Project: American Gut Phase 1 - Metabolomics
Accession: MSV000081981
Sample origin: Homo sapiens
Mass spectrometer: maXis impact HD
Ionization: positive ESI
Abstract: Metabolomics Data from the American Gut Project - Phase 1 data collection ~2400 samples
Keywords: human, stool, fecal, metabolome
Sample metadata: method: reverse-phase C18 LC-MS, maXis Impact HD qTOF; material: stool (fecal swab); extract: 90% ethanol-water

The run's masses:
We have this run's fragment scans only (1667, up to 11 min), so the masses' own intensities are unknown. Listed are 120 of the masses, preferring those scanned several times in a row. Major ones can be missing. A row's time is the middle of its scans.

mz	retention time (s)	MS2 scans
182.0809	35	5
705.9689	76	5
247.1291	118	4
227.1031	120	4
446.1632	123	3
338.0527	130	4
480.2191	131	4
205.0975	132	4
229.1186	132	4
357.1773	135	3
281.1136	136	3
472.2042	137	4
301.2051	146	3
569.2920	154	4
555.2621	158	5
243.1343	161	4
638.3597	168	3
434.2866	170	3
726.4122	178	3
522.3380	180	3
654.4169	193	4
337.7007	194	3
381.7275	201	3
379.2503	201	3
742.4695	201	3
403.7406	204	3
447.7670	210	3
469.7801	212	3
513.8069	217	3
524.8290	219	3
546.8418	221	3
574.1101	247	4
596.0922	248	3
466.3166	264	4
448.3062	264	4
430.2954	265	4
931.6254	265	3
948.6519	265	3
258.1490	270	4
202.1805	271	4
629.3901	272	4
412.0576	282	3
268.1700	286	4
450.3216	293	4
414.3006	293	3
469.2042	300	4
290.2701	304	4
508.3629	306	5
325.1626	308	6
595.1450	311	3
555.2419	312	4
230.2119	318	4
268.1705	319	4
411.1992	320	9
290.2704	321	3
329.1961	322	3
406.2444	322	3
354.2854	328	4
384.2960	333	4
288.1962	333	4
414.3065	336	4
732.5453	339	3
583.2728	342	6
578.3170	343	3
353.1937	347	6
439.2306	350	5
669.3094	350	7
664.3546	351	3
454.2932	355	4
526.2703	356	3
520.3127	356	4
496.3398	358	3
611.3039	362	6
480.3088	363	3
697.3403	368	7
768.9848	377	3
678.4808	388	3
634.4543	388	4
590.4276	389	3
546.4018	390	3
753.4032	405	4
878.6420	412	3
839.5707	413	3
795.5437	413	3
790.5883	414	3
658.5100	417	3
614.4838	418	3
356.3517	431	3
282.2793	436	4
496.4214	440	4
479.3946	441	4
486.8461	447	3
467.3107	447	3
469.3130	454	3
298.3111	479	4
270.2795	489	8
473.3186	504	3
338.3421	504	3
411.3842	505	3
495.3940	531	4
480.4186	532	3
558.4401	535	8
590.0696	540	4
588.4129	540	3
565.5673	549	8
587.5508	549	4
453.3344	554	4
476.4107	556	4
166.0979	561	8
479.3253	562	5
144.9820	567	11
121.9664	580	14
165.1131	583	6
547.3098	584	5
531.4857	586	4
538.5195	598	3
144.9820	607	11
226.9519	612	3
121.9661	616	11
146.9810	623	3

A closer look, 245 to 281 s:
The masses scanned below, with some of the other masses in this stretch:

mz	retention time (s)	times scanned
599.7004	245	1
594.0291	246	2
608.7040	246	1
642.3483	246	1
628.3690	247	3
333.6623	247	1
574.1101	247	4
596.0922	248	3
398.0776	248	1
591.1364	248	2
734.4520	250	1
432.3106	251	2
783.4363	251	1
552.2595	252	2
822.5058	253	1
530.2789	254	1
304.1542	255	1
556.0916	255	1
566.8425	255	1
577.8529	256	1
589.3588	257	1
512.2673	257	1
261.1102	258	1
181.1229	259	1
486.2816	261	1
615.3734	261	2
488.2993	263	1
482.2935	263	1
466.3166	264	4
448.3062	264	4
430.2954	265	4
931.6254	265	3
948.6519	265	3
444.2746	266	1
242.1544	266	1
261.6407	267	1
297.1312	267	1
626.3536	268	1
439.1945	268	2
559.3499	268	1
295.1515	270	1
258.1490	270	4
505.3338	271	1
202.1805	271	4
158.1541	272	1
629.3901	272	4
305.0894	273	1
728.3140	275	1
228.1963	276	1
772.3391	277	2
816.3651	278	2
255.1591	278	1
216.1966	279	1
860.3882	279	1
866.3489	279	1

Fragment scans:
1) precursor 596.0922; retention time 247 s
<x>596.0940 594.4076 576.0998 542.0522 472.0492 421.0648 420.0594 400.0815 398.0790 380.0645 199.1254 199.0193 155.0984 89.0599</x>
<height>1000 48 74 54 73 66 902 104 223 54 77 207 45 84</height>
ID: Precursor loses C6H8O6 to 420.0594. Fragments with one fitting formula: 89.0599 C4H9O2+.

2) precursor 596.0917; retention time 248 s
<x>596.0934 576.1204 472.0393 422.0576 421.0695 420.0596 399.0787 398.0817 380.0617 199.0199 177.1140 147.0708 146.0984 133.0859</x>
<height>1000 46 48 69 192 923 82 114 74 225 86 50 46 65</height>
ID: Precursor loses C6H8O6 to 420.0596.

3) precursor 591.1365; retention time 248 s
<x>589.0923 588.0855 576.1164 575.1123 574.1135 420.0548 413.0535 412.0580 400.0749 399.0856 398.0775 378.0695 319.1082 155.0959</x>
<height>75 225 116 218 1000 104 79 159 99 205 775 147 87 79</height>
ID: Candidate ion formulas, none certain: C22H25F2N4O13+ 0.16; C27H28ClN2O11+ 0.09.

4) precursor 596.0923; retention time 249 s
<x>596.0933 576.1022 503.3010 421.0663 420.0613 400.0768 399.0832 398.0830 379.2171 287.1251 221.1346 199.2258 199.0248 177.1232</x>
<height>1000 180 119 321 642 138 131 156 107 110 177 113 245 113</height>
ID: Precursor loses C6H8O6 to 420.0613.

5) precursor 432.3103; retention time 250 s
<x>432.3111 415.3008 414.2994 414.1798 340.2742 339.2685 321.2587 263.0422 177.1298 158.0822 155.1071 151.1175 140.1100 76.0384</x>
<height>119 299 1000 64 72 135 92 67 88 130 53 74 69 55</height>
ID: Composition C26H42NO4+; not identified further.
Fragment ions: 76.0384: C2H6NO2+; 155.1071: C9H15O2+; 321.2587: C24H33+; 339.2685: C24H35O+ (loss of C2H7NO3); 414.2994: C26H40NO3+ (loss of H2O); 432.3111: C26H42NO4+ precursor

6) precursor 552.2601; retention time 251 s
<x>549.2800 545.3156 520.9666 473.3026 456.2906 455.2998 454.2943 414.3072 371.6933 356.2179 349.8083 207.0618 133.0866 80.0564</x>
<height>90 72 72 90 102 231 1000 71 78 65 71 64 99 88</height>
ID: Ion formula probably C26H43NNaO8S+. Likely class: Steroids and steroid derivatives.
Possible structures for C26H43NO8S [M+Na]+ (probability): CC(CCC(=O)NCC(=O)O)C1CCC2C3C(O)CC4CC(OS(=O)(=O)O)CCC4(C)C3CCC12C: 14%; glycodeoxycholic acid 3-sulfate, CC(CCC(=O)NCC(=O)O)C1CCC2C3CCC4CC(OS(=O)(=O)O)CCC4(C)C3CC(O)C12C: 4%; glycochenodeoxycholic acid 7-sulfate, CC(CCC(=O)NCC(=O)O)C1CCC2C3C(OS(=O)(=O)O)CC4CC(O)CCC4(C)C3CCC12C: 3%; something else: 79%
Fragment ions: 207.0618: C9H12NaO4+; 356.2179: C20H31NNaO3+; 454.2943: C26H41NNaO4+ (loss of H2O4S)

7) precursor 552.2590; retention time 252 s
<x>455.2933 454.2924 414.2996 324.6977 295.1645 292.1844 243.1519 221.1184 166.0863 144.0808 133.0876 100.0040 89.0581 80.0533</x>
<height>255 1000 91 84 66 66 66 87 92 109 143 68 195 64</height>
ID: Ion formula probably C26H43NNaO8S+.
Fragment ions: 144.0808: C10H10N+; 166.0863: C9H12NO2+; 295.1645: C18H24NaO2+; 414.2996: C24H41NNaO3+; 454.2924: C26H41NNaO4+ (loss of H2O4S)

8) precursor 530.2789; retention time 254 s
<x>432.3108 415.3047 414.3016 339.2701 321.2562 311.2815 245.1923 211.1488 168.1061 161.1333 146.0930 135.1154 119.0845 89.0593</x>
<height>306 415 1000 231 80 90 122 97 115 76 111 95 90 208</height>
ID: C26H44NO8S+; most likely C26H43NO8S as [M+H]+. No structure assigned. Likely class: Steroids and steroid derivatives.
Possible structures for C26H43NO8S [M+H]+ (probability): CC(CCC(=O)NCC(=O)O)C1CCC2C3C(O)CC4CC(OS(=O)(=O)O)CCC4(C)C3CCC12C: 21%; glycochenodeoxycholic acid 7-sulfate, CC(CCC(=O)NCC(=O)O)C1CCC2C3C(OS(=O)(=O)O)CC4CC(O)CCC4(C)C3CCC12C: 8%; glycodeoxycholic acid 3-sulfate, CC(CCC(=O)NCC(=O)O)C1CCC2C3CCC4CC(OS(=O)(=O)O)CCC4(C)C3CC(O)C12C: 5%; something else: 66%
Fragment ions: 89.0593: C4H9O2+; 119.0845: C9H11+; 211.1488: C16H19+; 245.1923: C14H29OS+; 321.2562: C24H33+; 339.2701: C21H39OS+; 414.3016: C23H44NO3S+; 432.3108: C26H42NO4+ (loss of H2O4S)

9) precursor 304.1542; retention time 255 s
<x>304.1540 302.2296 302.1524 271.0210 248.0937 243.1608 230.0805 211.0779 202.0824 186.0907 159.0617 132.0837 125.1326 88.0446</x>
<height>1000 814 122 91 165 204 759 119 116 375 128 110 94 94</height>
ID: Composition C17H22NO4+; not identified further.

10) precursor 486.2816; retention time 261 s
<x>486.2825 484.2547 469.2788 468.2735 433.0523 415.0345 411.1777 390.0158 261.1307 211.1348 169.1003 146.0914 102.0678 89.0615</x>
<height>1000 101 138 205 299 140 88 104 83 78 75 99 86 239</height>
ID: Fragments with one fitting formula: 169.1003 C13H13+, 146.0914 C5H12N3O2+.

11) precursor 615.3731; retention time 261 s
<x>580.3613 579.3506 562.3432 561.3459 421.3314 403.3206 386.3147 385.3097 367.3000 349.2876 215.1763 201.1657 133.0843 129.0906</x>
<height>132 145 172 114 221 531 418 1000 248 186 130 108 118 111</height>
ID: C32H55O11+; most likely C32H54O11 as [M+H]+. No structure assigned. A better scan would help confirm this.
Fragment ions: 129.0906: C7H13O2+; 385.3097: C26H41O2+; 403.3206: C26H43O3+; 421.3314: C26H45O4+; 579.3506: C32H51O9+ (loss of 2 H2O); 580.3613: C32H52O9+•

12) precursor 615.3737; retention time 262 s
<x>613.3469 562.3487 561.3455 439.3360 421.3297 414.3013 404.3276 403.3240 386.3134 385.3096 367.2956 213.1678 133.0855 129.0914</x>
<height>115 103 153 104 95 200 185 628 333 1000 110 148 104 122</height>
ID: C32H55O11+; most likely C32H54O11 as [M+H]+. No structure assigned.

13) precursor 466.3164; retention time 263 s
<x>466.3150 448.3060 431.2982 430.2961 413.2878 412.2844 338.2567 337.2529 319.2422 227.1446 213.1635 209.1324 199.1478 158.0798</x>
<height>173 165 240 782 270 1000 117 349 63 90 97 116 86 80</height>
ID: Neutral formula C26H43NO6 ([M+H]+); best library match glycocholic acid, SMILES CC(CCC(=O)NCC(=O)O)C1CCC2C3C(O)CC4CC(O)CCC4(C)C3CC(O)C12C. (Steroids and steroid derivatives).
Fragment ions: 199.1478: C15H19+; 209.1324: C16H17+; 213.1635: C16H21+; 319.2422: C24H31+; 337.2529: C24H33O+; 412.2844: C26H38NO3+ (loss of 3 H2O); 430.2961: C26H40NO4+ (loss of 2 H2O); 448.3060: C26H42NO5+ (loss of H2O); 466.3150: C26H44NO6+ precursor

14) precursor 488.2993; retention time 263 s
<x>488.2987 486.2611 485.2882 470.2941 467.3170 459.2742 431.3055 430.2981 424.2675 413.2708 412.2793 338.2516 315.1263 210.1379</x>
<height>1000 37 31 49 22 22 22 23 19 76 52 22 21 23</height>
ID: Appears at about the same time as scan 13, and the two masses fit one molecule, C26H43NO6, as [M+H]+ there and [M+Na]+ here. That would make the ion C26H43NNaO6+.

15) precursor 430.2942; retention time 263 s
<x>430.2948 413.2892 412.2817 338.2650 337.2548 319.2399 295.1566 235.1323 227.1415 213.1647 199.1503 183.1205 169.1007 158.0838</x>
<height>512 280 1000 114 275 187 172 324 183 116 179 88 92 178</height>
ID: Appears at about the same time as scan 13, and together they fit one molecule, C26H43NO6, as [M+H]+ there and [M+H-2H2O]+ here. The ion is then C26H40NO4+.
Fragment ions: 169.1007: C13H13+; 227.1415: C16H19O+; 235.1323: C14H19O3+; 319.2399: C24H31+; 412.2817: C26H38NO3+ (loss of H2O); 413.2892: C26H39NO3+•; 430.2948: C26H40NO4+ precursor

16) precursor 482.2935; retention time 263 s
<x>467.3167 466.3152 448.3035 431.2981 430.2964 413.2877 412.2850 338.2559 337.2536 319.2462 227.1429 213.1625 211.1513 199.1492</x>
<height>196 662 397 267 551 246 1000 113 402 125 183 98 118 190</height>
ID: Ion formula probably C26H44NO5S+.
Possible structures for C26H43NO5S [M+H]+ (probability): CC(CCC(=O)NCC(=O)S)C1CCC2C3C(O)CC4CC(O)CCC4(C)C3CC(O)C12C: 8%; CC(CCC(=O)NCC(=O)O)C1CCC2C3C(O)CC4CC(S)CCC4(C)C3CC(O)C12C (in silico): 3%; something else: 89%
Fragment ions: 211.1513: C13H23S+; 213.1625: C16H21+; 227.1429: C16H19O+; 448.3035: C26H42NO5+ (loss of H2S)

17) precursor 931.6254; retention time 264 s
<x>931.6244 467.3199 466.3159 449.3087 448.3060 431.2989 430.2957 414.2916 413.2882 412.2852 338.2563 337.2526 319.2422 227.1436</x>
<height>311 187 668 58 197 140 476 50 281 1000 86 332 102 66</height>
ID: Comes out with scan 13, and the two masses fit one molecule, C26H43NO6, as [M+H]+ there and [2M+H]+ here. So this ion is probably C52H87N2O12+.
Fragment ions: 227.1436: C16H19O+; 319.2422: C24H31+; 337.2526: C24H33O+; 412.2852: C26H38NO3+; 430.2957: C26H40NO4+; 448.3060: C26H42NO5+; 466.3159: C26H44NO6+; 931.6244: C52H87N2O12+ precursor

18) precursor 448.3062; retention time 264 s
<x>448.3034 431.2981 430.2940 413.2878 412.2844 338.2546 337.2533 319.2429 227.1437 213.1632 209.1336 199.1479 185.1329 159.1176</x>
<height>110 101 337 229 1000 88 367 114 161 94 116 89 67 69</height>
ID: Appears at about the same time as scan 13, and the two masses fit one molecule, C26H43NO6, as [M+H]+ there and [M+H-H2O]+ here. The ion is then C26H42NO5+.
Fragment ions: 185.1329: C14H17+; 199.1479: C15H19+; 213.1632: C16H21+; 227.1437: C16H19O+; 319.2429: C24H31+; 337.2533: C24H33O+; 412.2844: C26H38NO3+ (loss of 2 H2O); 430.2940: C26H40NO4+ (loss of H2O); 448.3034: C26H42NO5+ precursor

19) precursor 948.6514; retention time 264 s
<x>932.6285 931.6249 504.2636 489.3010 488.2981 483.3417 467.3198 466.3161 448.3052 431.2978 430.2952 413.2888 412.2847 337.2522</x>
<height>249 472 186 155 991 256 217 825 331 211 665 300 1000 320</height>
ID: Appears at about the same time as scan 13, and the two masses fit one molecule, C26H43NO6, as [M+H]+ there and [2M+NH4]+ here. [2M+NH4]+ of C26H43NO6; a weak lead is glycocholic acid, CC(CCC(=O)NCC(=O)O)C1CCC2C3C(O)CC4CC(O)CCC4(C)C3CC(O)C12C or something close to it. This ion alone may not settle the call.
Fragment ions: 337.2522: C24H33O+; 412.2847: C26H38NO3+; 430.2952: C26H40NO4+; 448.3052: C26H42NO5+; 466.3161: C26H44NO6+; 483.3417: C26H47N2O6+; 504.2636: C33H34N3O2+; 931.6249: C52H87N2O12+ (loss of NH3); 932.6285: C52H88N2O12+•

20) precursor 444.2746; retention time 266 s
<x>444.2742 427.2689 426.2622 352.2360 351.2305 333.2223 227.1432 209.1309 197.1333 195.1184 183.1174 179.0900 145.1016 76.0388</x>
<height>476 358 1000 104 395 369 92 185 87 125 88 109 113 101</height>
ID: C26H38NO5+; most likely C26H37NO5 as [M+H]+. No structure assigned. Likely class: Steroids and steroid derivatives.
Fragment ions: 76.0388: C2H6NO2+; 145.1016: C11H13+; 179.0900: C7H15O5+; 183.1174: C14H15+; 197.1333: C15H17+; 209.1309: C16H17+; 227.1432: C16H19O+; 333.2223: C24H29O+; 351.2305: C24H31O2+ (loss of C2H7NO3); 426.2622: C26H36NO4+ (loss of H2O); 427.2689: C26H37NO4+•; 444.2742: C26H38NO5+ precursor

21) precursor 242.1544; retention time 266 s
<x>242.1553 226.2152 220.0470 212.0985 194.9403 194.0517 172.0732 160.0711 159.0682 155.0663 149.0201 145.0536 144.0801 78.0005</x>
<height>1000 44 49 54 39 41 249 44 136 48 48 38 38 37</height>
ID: Fragments with one fitting formula: 144.0801 C10H10N+.

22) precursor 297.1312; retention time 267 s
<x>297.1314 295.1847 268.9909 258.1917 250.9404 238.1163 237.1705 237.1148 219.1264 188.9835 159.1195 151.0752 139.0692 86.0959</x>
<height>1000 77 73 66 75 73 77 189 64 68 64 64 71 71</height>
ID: Fragments with one fitting formula: 86.0959 C5H12N+. Commonly read as 86.0959 (leucine or isoleucine immonium), though other structures fit.

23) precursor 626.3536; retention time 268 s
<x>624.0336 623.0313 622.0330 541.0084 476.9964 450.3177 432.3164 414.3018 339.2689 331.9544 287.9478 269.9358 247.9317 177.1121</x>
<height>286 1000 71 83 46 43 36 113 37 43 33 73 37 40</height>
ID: C32H52NO11+; most likely C32H51NO11 as [M+H]+. No structure assigned. Much of the strong signal is not assigned to this ion.

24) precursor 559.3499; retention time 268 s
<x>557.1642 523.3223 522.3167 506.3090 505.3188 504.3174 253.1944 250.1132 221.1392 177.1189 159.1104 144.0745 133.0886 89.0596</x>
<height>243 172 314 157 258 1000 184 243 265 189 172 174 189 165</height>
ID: Fragments with one fitting formula: 89.0596 C4H9O2+. Commonly read as 89.0596 (polyethylene glycol unit), though other structures fit.

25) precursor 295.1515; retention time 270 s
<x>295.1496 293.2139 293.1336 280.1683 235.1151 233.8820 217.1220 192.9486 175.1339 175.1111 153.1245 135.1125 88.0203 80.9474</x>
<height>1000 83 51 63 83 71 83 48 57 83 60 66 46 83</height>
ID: Ion formula probably C14H24NaO5+. A better scan would help confirm this.

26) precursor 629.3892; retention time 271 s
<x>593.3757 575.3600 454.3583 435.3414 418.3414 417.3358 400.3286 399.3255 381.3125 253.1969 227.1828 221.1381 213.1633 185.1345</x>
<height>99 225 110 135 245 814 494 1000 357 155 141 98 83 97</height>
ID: C33H57O11+; most likely C33H56O11 as [M+H]+. No structure assigned. Likely class: Steroids and steroid derivatives.
Fragment ions: 213.1633: C16H21+; 221.1381: C10H21O5+; 399.3255: C27H43O2+; 417.3358: C27H45O3+; 575.3600: C33H51O8+ (loss of 3 H2O)

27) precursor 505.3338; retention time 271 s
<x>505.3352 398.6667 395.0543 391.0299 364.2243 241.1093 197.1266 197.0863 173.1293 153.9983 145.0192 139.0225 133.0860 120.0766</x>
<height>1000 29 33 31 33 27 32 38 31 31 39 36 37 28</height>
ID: Ion formula probably C24H50NaO9+. This ion alone may not settle the call.

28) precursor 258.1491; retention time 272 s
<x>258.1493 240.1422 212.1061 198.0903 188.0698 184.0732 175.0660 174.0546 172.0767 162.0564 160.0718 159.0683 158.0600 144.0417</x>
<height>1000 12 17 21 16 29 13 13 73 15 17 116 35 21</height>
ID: C16H20NO2+; most likely C16H19NO2 as [M+H]+. No structure assigned. Likely class: Quinolines and derivatives. A better scan would help confirm this.
Possible structures for C16H19NO2 [M+H]+ (probability): CCCCCC=Cc1cc(=O)c2ccccc2n1O (in silico): 14%; 3-[(E)-hept-2-enyl]-1-hydroxyquinolin-4-one, CCCCC=CCc1cn(O)c2ccccc2c1=O: 6%; something else: 80%
Fragment ions: 158.0600: C10H8NO+; 159.0683: C10H9NO+•; 174.0546: C10H8NO2+ (loss of C6H12); 188.0698: C11H10NO2+ (loss of C5H10); 198.0903: C13H12NO+ (loss of C3H8O); 212.1061: C14H14NO+ (loss of C2H6O); 258.1493: C16H20NO2+ precursor

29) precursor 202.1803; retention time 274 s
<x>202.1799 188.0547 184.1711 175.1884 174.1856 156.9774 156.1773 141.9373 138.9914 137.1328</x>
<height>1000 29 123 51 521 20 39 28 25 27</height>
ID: C11H24NO2+; most likely C11H23NO2 as [M+H]+. No structure assigned. A better scan would help confirm this.
Fragment ions: 137.1328: C10H17+; 174.1856: C10H24NO+ (loss of CO); 202.1799: C11H24NO2+ precursor

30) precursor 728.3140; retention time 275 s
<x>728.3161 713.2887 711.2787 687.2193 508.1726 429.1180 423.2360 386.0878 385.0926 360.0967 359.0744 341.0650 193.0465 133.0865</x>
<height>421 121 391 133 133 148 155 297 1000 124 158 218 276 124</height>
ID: No confident match or formula.

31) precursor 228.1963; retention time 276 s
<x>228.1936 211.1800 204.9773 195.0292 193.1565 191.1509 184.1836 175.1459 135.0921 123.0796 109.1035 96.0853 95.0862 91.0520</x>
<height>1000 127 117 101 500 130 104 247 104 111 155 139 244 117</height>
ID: Fragments with one fitting formula: 95.0862 C7H11+.

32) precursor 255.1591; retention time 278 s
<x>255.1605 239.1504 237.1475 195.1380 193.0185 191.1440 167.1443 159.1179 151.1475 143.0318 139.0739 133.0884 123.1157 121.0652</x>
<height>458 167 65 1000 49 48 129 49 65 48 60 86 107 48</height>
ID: C14H23O4+; most likely C14H22O4 as [M+H]+. No structure assigned.
Fragment ions: 121.0652: C8H9O+; 123.1157: C9H15+; 151.1475: C11H19+; 195.1380: C12H19O2+ (loss of C2H4O2); 237.1475: C14H21O3+ (loss of H2O); 255.1605: C14H23O4+ precursor

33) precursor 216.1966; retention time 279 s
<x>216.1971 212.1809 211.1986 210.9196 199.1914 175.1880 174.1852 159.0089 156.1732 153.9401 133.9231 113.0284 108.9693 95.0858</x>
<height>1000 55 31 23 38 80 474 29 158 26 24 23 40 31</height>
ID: Precursor loses C2H2O to 174.1852. Fragments with one fitting formula: 174.1852 C10H24NO+.

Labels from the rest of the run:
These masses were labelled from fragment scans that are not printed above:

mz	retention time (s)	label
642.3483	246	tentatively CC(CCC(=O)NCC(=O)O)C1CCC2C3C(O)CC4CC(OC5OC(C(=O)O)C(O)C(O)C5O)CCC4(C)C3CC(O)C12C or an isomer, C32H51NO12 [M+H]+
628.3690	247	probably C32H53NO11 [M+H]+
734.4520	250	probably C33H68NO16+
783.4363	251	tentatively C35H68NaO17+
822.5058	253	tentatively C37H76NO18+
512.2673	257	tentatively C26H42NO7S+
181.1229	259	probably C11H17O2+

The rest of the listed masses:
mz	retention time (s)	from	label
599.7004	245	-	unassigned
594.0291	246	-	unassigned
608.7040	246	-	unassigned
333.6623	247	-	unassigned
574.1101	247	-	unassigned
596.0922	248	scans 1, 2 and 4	unassigned
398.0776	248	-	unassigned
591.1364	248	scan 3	unassigned
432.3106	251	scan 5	C26H42NO4+
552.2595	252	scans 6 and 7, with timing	probably [M+Na]+ of the molecule that gives 530.2789 (C26H43NO8S)
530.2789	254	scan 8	probably C26H43NO8S [M+H]+
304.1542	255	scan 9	probably C17H22NO4+
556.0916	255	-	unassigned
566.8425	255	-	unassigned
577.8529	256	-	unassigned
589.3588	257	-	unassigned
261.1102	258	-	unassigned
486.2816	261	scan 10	unassigned
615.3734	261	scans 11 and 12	probably C32H54O11 [M+H]+
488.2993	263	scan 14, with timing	probably [M+Na]+ of the molecule that gives 466.3166 (putatively glycocholic acid)
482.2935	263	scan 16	tentatively C26H44NO5S+
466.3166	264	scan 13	putatively glycocholic acid, C26H43NO6 [M+H]+
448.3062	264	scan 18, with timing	probably [M+H-H2O]+ of the molecule that gives 466.3166 (putatively glycocholic acid)
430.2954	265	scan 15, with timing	probably [M+H-2H2O]+ of the molecule that gives 466.3166 (putatively glycocholic acid)
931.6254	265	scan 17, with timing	probably [2M+H]+ of the molecule that gives 466.3166 (putatively glycocholic acid)
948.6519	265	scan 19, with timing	probably [2M+NH4]+ of the molecule that gives 466.3166 (putatively glycocholic acid)
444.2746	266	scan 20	probably C26H37NO5 [M+H]+
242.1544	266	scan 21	unassigned
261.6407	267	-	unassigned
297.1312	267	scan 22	unassigned
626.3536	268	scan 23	probably C32H51NO11 [M+H]+ (the spectrum may be mixed)
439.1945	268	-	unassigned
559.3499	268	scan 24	unassigned
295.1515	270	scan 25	tentatively C14H24NaO5+
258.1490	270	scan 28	probably C16H19NO2 [M+H]+
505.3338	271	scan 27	tentatively C24H50NaO9+
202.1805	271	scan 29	probably C11H23NO2 [M+H]+
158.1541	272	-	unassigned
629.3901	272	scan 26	probably C33H56O11 [M+H]+
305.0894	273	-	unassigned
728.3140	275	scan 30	unassigned
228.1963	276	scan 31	unassigned
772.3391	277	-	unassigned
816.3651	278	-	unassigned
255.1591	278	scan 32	probably C14H22O4 [M+H]+
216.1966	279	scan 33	unassigned
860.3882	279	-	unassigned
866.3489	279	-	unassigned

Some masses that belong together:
- At 254 s, 2 masses probably come from one molecule, C26H43NO8S: 530.2789 [M+H]+ and 552.2595 [M+Na]+.
- At 264 s, 6 masses probably come from one molecule, putatively glycocholic acid (C26H43NO6): 466.3166 [M+H]+, 488.2993 [M+Na]+, 448.3062 [M+H-H2O]+, 430.2954 [M+H-2H2O]+, 931.6254 [2M+H]+ and 948.6519 [2M+NH4]+.